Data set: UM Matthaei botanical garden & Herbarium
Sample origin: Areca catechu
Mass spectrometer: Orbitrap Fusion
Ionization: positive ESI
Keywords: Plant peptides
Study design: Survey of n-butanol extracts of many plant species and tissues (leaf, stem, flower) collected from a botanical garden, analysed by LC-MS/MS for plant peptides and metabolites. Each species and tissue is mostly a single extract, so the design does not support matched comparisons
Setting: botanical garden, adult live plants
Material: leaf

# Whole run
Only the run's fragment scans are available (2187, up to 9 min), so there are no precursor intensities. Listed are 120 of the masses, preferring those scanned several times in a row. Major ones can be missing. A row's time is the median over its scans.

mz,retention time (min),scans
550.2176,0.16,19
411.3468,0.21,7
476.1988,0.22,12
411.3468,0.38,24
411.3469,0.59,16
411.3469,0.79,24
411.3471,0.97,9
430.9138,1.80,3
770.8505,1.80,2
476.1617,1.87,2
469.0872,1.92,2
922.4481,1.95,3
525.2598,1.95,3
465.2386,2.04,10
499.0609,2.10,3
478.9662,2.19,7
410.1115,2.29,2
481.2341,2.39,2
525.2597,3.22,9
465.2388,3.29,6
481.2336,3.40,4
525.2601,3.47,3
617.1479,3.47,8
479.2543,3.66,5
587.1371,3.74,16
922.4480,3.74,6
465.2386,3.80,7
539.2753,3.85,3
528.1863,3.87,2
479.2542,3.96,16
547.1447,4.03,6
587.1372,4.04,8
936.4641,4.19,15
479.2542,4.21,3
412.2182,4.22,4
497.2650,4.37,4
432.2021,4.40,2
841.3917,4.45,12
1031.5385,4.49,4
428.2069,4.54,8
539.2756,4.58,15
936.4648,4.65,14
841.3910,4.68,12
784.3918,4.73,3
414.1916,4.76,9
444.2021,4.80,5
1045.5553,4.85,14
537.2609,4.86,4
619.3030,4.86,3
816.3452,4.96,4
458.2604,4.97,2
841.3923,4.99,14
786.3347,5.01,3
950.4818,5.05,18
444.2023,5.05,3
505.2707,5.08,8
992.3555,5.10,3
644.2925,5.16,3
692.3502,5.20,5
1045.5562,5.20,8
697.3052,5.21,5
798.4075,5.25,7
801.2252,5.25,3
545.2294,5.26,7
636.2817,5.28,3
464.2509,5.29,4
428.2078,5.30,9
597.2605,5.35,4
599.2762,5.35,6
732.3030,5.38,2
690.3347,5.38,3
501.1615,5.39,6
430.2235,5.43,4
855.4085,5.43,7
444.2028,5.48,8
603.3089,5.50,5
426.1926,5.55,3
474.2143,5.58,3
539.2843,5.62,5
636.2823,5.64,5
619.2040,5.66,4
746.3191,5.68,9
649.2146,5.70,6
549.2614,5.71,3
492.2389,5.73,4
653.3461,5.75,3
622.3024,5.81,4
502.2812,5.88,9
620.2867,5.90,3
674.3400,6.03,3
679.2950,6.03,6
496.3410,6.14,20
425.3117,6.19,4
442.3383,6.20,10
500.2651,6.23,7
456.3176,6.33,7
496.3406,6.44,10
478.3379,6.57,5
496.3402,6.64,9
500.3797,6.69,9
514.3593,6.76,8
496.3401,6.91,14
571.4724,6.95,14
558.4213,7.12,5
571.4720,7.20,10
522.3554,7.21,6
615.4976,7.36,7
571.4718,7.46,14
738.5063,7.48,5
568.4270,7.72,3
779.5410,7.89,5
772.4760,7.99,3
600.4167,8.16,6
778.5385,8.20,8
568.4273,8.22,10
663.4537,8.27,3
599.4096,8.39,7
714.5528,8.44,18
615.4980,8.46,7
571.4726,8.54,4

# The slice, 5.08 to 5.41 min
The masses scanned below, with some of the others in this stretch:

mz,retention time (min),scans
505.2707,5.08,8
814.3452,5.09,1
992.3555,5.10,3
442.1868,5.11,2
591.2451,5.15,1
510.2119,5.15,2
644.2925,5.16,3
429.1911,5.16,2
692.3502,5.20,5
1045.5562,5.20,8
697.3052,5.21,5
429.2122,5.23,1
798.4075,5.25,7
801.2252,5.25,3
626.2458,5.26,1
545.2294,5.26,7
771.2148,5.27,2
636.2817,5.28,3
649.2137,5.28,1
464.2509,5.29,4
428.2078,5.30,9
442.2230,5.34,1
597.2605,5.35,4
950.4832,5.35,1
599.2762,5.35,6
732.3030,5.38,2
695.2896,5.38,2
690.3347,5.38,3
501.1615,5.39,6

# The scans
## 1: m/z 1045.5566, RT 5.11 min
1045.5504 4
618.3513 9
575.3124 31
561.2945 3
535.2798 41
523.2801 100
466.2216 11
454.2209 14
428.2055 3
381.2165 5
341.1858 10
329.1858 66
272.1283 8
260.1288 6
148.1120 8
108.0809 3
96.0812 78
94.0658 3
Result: Ion formula probably C52H85O21+. This scan alone may not settle the call. Some main peaks are unassigned, so the spectrum may be mixed.

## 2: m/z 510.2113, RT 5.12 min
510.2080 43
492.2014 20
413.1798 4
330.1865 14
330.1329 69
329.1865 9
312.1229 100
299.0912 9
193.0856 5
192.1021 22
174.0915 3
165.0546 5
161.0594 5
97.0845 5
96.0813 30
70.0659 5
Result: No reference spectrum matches. No confident formula. Neutral losses: H2O to 492.2014. Small ions: 96.0813 C6H10N+.

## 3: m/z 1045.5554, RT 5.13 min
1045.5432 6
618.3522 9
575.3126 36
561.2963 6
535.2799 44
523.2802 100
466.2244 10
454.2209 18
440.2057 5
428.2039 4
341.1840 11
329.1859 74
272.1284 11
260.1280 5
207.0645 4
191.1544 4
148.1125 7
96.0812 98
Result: Ion formula probably C52H85O21+. This scan alone may not settle the call. Some main peaks are unassigned, so the spectrum may be mixed.

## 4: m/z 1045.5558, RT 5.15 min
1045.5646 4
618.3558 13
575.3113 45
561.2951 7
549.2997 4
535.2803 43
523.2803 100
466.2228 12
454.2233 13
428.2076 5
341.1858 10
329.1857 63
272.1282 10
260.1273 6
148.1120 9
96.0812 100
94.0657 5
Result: Ion formula probably C52H85O21+. This scan alone may not settle the call. Some main peaks are unassigned, so the spectrum may be mixed.

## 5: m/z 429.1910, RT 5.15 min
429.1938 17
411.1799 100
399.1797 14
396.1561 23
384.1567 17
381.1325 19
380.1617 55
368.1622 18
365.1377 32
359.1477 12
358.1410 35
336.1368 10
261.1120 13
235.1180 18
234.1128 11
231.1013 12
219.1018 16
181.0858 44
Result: Ion formula C24H29O7+; adduct and structure open. (p = 0.99)

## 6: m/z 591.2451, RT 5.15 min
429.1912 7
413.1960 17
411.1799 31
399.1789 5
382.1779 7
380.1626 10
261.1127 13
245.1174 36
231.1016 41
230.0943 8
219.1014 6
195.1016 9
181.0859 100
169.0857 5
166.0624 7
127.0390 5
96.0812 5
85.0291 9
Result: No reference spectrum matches. Tentative formulas, best first: C30H39O12+ 0.49. Small ions: 96.0812 C6H10N+, 85.0291 C4H5O2+.

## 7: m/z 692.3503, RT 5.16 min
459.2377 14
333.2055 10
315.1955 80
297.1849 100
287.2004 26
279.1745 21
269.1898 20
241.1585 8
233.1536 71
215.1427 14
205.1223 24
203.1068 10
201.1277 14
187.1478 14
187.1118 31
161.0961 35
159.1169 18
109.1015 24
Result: Ion formula probably C32H54NO15+. (p = 0.69)

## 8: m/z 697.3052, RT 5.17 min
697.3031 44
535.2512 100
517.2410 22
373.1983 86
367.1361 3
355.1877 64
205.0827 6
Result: Ion C32H50NaO15+, likely [M+Na]+ of C32H50O15; structure open. (p = 0.81) Likely class: Prenol lipids.

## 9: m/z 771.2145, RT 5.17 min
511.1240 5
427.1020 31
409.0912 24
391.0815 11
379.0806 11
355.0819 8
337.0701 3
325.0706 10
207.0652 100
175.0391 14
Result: Ion formula C37H39O18+; adduct and structure open. (p = 1.00)

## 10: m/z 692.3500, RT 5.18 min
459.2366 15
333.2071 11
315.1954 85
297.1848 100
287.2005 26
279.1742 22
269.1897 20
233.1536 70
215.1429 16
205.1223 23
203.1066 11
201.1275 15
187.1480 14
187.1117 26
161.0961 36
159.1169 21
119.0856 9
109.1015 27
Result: Appears at about the same time as scan 8, and the two masses fit one molecule, C32H50O15, as [M+Na]+ there and [M+NH4]+ here. The ion is then C32H54NO15+.

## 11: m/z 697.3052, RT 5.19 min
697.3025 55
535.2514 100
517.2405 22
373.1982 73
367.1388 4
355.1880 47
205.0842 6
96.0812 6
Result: Ion C32H50NaO15+, likely [M+Na]+ of C32H50O15; structure open. (p = 0.81) Likely class: Prenol lipids.

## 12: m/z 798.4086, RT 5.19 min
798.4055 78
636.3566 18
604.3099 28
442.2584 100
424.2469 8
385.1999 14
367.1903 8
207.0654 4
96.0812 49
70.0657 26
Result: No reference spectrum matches. No confident formula. Neutral losses: C6H10O5 to 636.3566. Small ions: 96.0812 C6H10N+, 70.0657 C4H8N+. Possible markers: 70.0657 (proline immonium).

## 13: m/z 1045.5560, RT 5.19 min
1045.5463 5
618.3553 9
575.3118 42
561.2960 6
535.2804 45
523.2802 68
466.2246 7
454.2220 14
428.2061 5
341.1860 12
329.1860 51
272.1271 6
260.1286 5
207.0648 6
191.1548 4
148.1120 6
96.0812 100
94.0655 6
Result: Ion formula probably C52H85O21+. This scan alone may not settle the call. Some main peaks are unassigned, so the spectrum may be mixed.

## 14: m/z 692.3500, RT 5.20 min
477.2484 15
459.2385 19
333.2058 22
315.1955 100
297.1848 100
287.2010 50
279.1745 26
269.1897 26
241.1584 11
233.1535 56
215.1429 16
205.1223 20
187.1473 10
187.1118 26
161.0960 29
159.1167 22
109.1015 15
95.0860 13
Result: Appears at about the same time as scan 8, and the two masses fit one molecule, C32H50O15, as [M+Na]+ there and [M+NH4]+ here. So this ion is probably C32H54NO15+.

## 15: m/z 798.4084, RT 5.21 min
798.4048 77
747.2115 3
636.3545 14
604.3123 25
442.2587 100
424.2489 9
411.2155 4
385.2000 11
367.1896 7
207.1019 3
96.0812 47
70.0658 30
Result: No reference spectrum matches. No confident formula. Neutral losses: C6H10O5 to 636.3545. Small ions: 96.0812 C6H10N+.

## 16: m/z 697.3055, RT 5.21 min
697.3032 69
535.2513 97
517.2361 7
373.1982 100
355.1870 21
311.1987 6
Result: Ion C32H50NaO15+, likely [M+Na]+ of C32H50O15; structure open. (p = 0.81) Likely class: Prenol lipids.

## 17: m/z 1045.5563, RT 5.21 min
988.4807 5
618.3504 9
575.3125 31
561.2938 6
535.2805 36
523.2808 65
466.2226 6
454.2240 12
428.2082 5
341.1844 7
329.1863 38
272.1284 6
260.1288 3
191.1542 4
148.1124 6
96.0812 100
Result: Ion formula probably C52H85O21+. This scan alone may not settle the call. Some main peaks are unassigned, so the spectrum may be mixed.

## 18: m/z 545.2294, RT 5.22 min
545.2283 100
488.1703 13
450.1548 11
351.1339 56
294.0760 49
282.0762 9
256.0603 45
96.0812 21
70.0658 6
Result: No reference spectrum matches. Tentative formulas, best first: C31H33N2O7+ 0.09. Small ions: 96.0812 C6H10N+.

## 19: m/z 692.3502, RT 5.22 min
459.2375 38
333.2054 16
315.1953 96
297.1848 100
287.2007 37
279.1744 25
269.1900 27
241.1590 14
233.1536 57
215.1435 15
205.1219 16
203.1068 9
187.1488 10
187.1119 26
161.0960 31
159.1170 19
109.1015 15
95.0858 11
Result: Comes out with scan 8, and together they fit one molecule, C32H50O15, as [M+Na]+ there and [M+NH4]+ here. That would make the ion C32H54NO15+.

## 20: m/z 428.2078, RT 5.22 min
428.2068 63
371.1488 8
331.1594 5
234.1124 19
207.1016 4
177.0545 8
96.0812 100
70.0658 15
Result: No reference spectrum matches. Tentative formulas, best first: C24H30NO6+ 0.51. Small ions: 96.0812 C6H10N+.

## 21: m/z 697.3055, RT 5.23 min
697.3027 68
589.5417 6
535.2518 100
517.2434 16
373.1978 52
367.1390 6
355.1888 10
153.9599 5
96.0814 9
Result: Ion C32H50NaO15+, likely [M+Na]+ of C32H50O15; structure open. (p = 0.80) Likely class: Prenol lipids.

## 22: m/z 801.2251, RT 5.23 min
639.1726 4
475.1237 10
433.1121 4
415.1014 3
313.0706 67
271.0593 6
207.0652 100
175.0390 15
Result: [M+H]+ of C38H40O19; a weak lead is 6'''-O-Sinapoylsaponarin, COc1cc(C=CC(=O)OCC2OC(Oc3cc4oc(-c5ccc(O)cc5)cc(=O)c4c(O)c3C3OC(CO)C(O)C(O)C3O)C(O)C(O)C2O)cc(OC)c1O or something close to it. (p = 0.52).
Chance of each structure for C38H40O19 [M+H]+: 6'''-O-Sinapoylsaponarin, COc1cc(C=CC(=O)OCC2OC(Oc3cc4oc(-c5ccc(O)cc5)cc(=O)c4c(O)c3C3OC(CO)C(O)C(O)C3O)C(O)C(O)C2O)cc(OC)c1O 10%; 2''-O-(6-sinapoylglucosyl)isovitexin, COc1cc(C=CC(=O)OCC2OC(OC3C(c4c(O)cc5oc(-c6ccc(O)cc6)cc(=O)c5c4O)OC(CO)C(O)C3O)C(O)C(O)C2O)cc(OC)c1O 7%; not listed 83%

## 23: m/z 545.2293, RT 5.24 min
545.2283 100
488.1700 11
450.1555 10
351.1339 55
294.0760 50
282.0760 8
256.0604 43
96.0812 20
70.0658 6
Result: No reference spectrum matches. Tentative formulas, best first: C31H33N2O7+ 0.14. Small ions: 96.0812 C6H10N+.

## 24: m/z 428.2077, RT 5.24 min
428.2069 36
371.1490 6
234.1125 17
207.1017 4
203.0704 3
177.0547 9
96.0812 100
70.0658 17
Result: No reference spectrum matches. Tentative formulas, best first: C24H30NO6+ 0.52. Small ions: 96.0812 C6H10N+.

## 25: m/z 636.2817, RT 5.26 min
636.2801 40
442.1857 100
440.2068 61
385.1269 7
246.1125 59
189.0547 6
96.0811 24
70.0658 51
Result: Ion formula probably C26H47NNaO15+. This ion alone may not settle the call.

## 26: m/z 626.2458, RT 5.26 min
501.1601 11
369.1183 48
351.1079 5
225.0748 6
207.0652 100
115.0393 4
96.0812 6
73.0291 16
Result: Ion formula probably C29H40NO14+. (p = 0.50)

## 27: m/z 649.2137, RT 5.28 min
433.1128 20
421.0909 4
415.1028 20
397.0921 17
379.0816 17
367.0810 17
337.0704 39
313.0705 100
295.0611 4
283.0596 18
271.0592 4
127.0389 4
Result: Ion C31H37O15+, likely [M+H]+ of C31H36O15; structure open. (p = 0.96)

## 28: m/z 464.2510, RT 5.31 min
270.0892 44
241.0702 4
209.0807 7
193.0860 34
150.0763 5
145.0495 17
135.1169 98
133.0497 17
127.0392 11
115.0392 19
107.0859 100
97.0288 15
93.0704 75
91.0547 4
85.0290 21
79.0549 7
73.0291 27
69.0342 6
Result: [M+NH4]+ of C21H34O10: CC1(C)C2CC=C(COC3OC(COC4OCC(O)(CO)C4O)C(O)C(O)C3O)C1C2, or an isomer much like it. (p = 0.94). Likely class: Prenol lipids.
Chance of each structure for C21H34O10 [M+NH4]+: CC1(C)C2CC=C(COC3OC(COC4OC(CO)C(O)C4O)C(O)C(O)C3O)C1C2 9%; CC1(C)C2CC=C(COC3OC(COC4OCC(O)(CO)C4O)C(O)C(O)C3O)C1C2 9%; CC1(C)C2C=C(COC3OC(COC4OCC(O)(CO)C4O)C(O)C(O)C3O)CC1C2 8%; CC1(C)C2CC=C(COC3OC(COC4OCC(O)C(O)C4O)C(O)C(O)C3O)C1C2 5%; not listed 69%

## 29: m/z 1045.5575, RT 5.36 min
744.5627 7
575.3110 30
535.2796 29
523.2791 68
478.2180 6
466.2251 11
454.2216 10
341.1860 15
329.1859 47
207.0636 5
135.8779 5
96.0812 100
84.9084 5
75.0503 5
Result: Ion formula C52H85O21+; adduct and structure open. This scan alone may not settle the call. Some main peaks are unassigned, so the spectrum may be mixed.

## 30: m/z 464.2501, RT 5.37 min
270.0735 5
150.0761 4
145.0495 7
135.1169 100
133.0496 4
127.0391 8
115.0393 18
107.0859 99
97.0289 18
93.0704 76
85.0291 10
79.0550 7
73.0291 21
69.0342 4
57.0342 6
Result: [M+NH4]+ of C21H34O10; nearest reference CC1(C)C2CC=C(COC3OC(COC4OCC(O)(CO)C4O)C(O)C(O)C3O)C1C2, or a close isomer. The spectrum does not separate it from [(1S,5R)-6,6-Dimethylbicyclo[3.1.1]hept-2-en-2-yl]methyl 6-O-alpha-L-arabinopyranosyl-beta-D-glucopyranoside (CC1(C)C2CC=C(COC3OC(COC4OCC(O)C(O)C4O)C(O)C(O)C3O)C1C2).

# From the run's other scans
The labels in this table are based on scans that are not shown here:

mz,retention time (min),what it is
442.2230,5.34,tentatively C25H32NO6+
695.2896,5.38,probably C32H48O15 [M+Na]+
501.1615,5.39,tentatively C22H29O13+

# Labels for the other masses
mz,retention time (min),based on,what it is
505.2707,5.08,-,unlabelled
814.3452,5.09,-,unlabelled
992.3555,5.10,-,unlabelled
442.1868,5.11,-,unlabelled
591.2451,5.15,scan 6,unlabelled
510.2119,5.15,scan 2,unlabelled
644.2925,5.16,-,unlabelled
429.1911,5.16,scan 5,C24H29O7+
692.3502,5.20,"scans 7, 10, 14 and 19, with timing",probably [M+NH4]+ of the molecule that gives 697.3052 (C32H50O15)
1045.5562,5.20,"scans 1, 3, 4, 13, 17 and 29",tentatively C52H85O21+ (the spectrum may be mixed)
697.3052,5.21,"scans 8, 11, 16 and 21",probably C32H50O15 [M+Na]+
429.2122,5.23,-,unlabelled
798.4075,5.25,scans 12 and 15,unlabelled
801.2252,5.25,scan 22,"tentatively 6'''-O-Sinapoylsaponarin or an isomer, C38H40O19 [M+H]+"
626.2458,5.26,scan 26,tentatively C29H40NO14+
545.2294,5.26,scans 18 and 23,unlabelled
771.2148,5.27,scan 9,C37H39O18+
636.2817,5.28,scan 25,tentatively C26H47NNaO15+
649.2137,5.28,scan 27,probably C31H36O15 [M+H]+
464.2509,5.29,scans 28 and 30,"CC1(C)C2CC=C(COC3OC(COC4OCC(O)(CO)C4O)C(O)C(O)C3O)C1C2 or an isomer, C21H34O10 [M+NH4]+"
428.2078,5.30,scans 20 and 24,unlabelled
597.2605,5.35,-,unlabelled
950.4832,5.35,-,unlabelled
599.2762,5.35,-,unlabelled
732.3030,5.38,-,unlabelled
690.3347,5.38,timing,probably [M+NH4]+ of the molecule that gives 695.2896 (C32H48O15)

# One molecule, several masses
- At 5.21 min, 2 masses probably come from one molecule, C32H50O15: 697.3052 [M+Na]+ and 692.3502 [M+NH4]+.
- At 5.38 min, 2 masses probably come from one molecule, C32H48O15: 695.2896 [M+Na]+ and 690.3347 [M+NH4]+.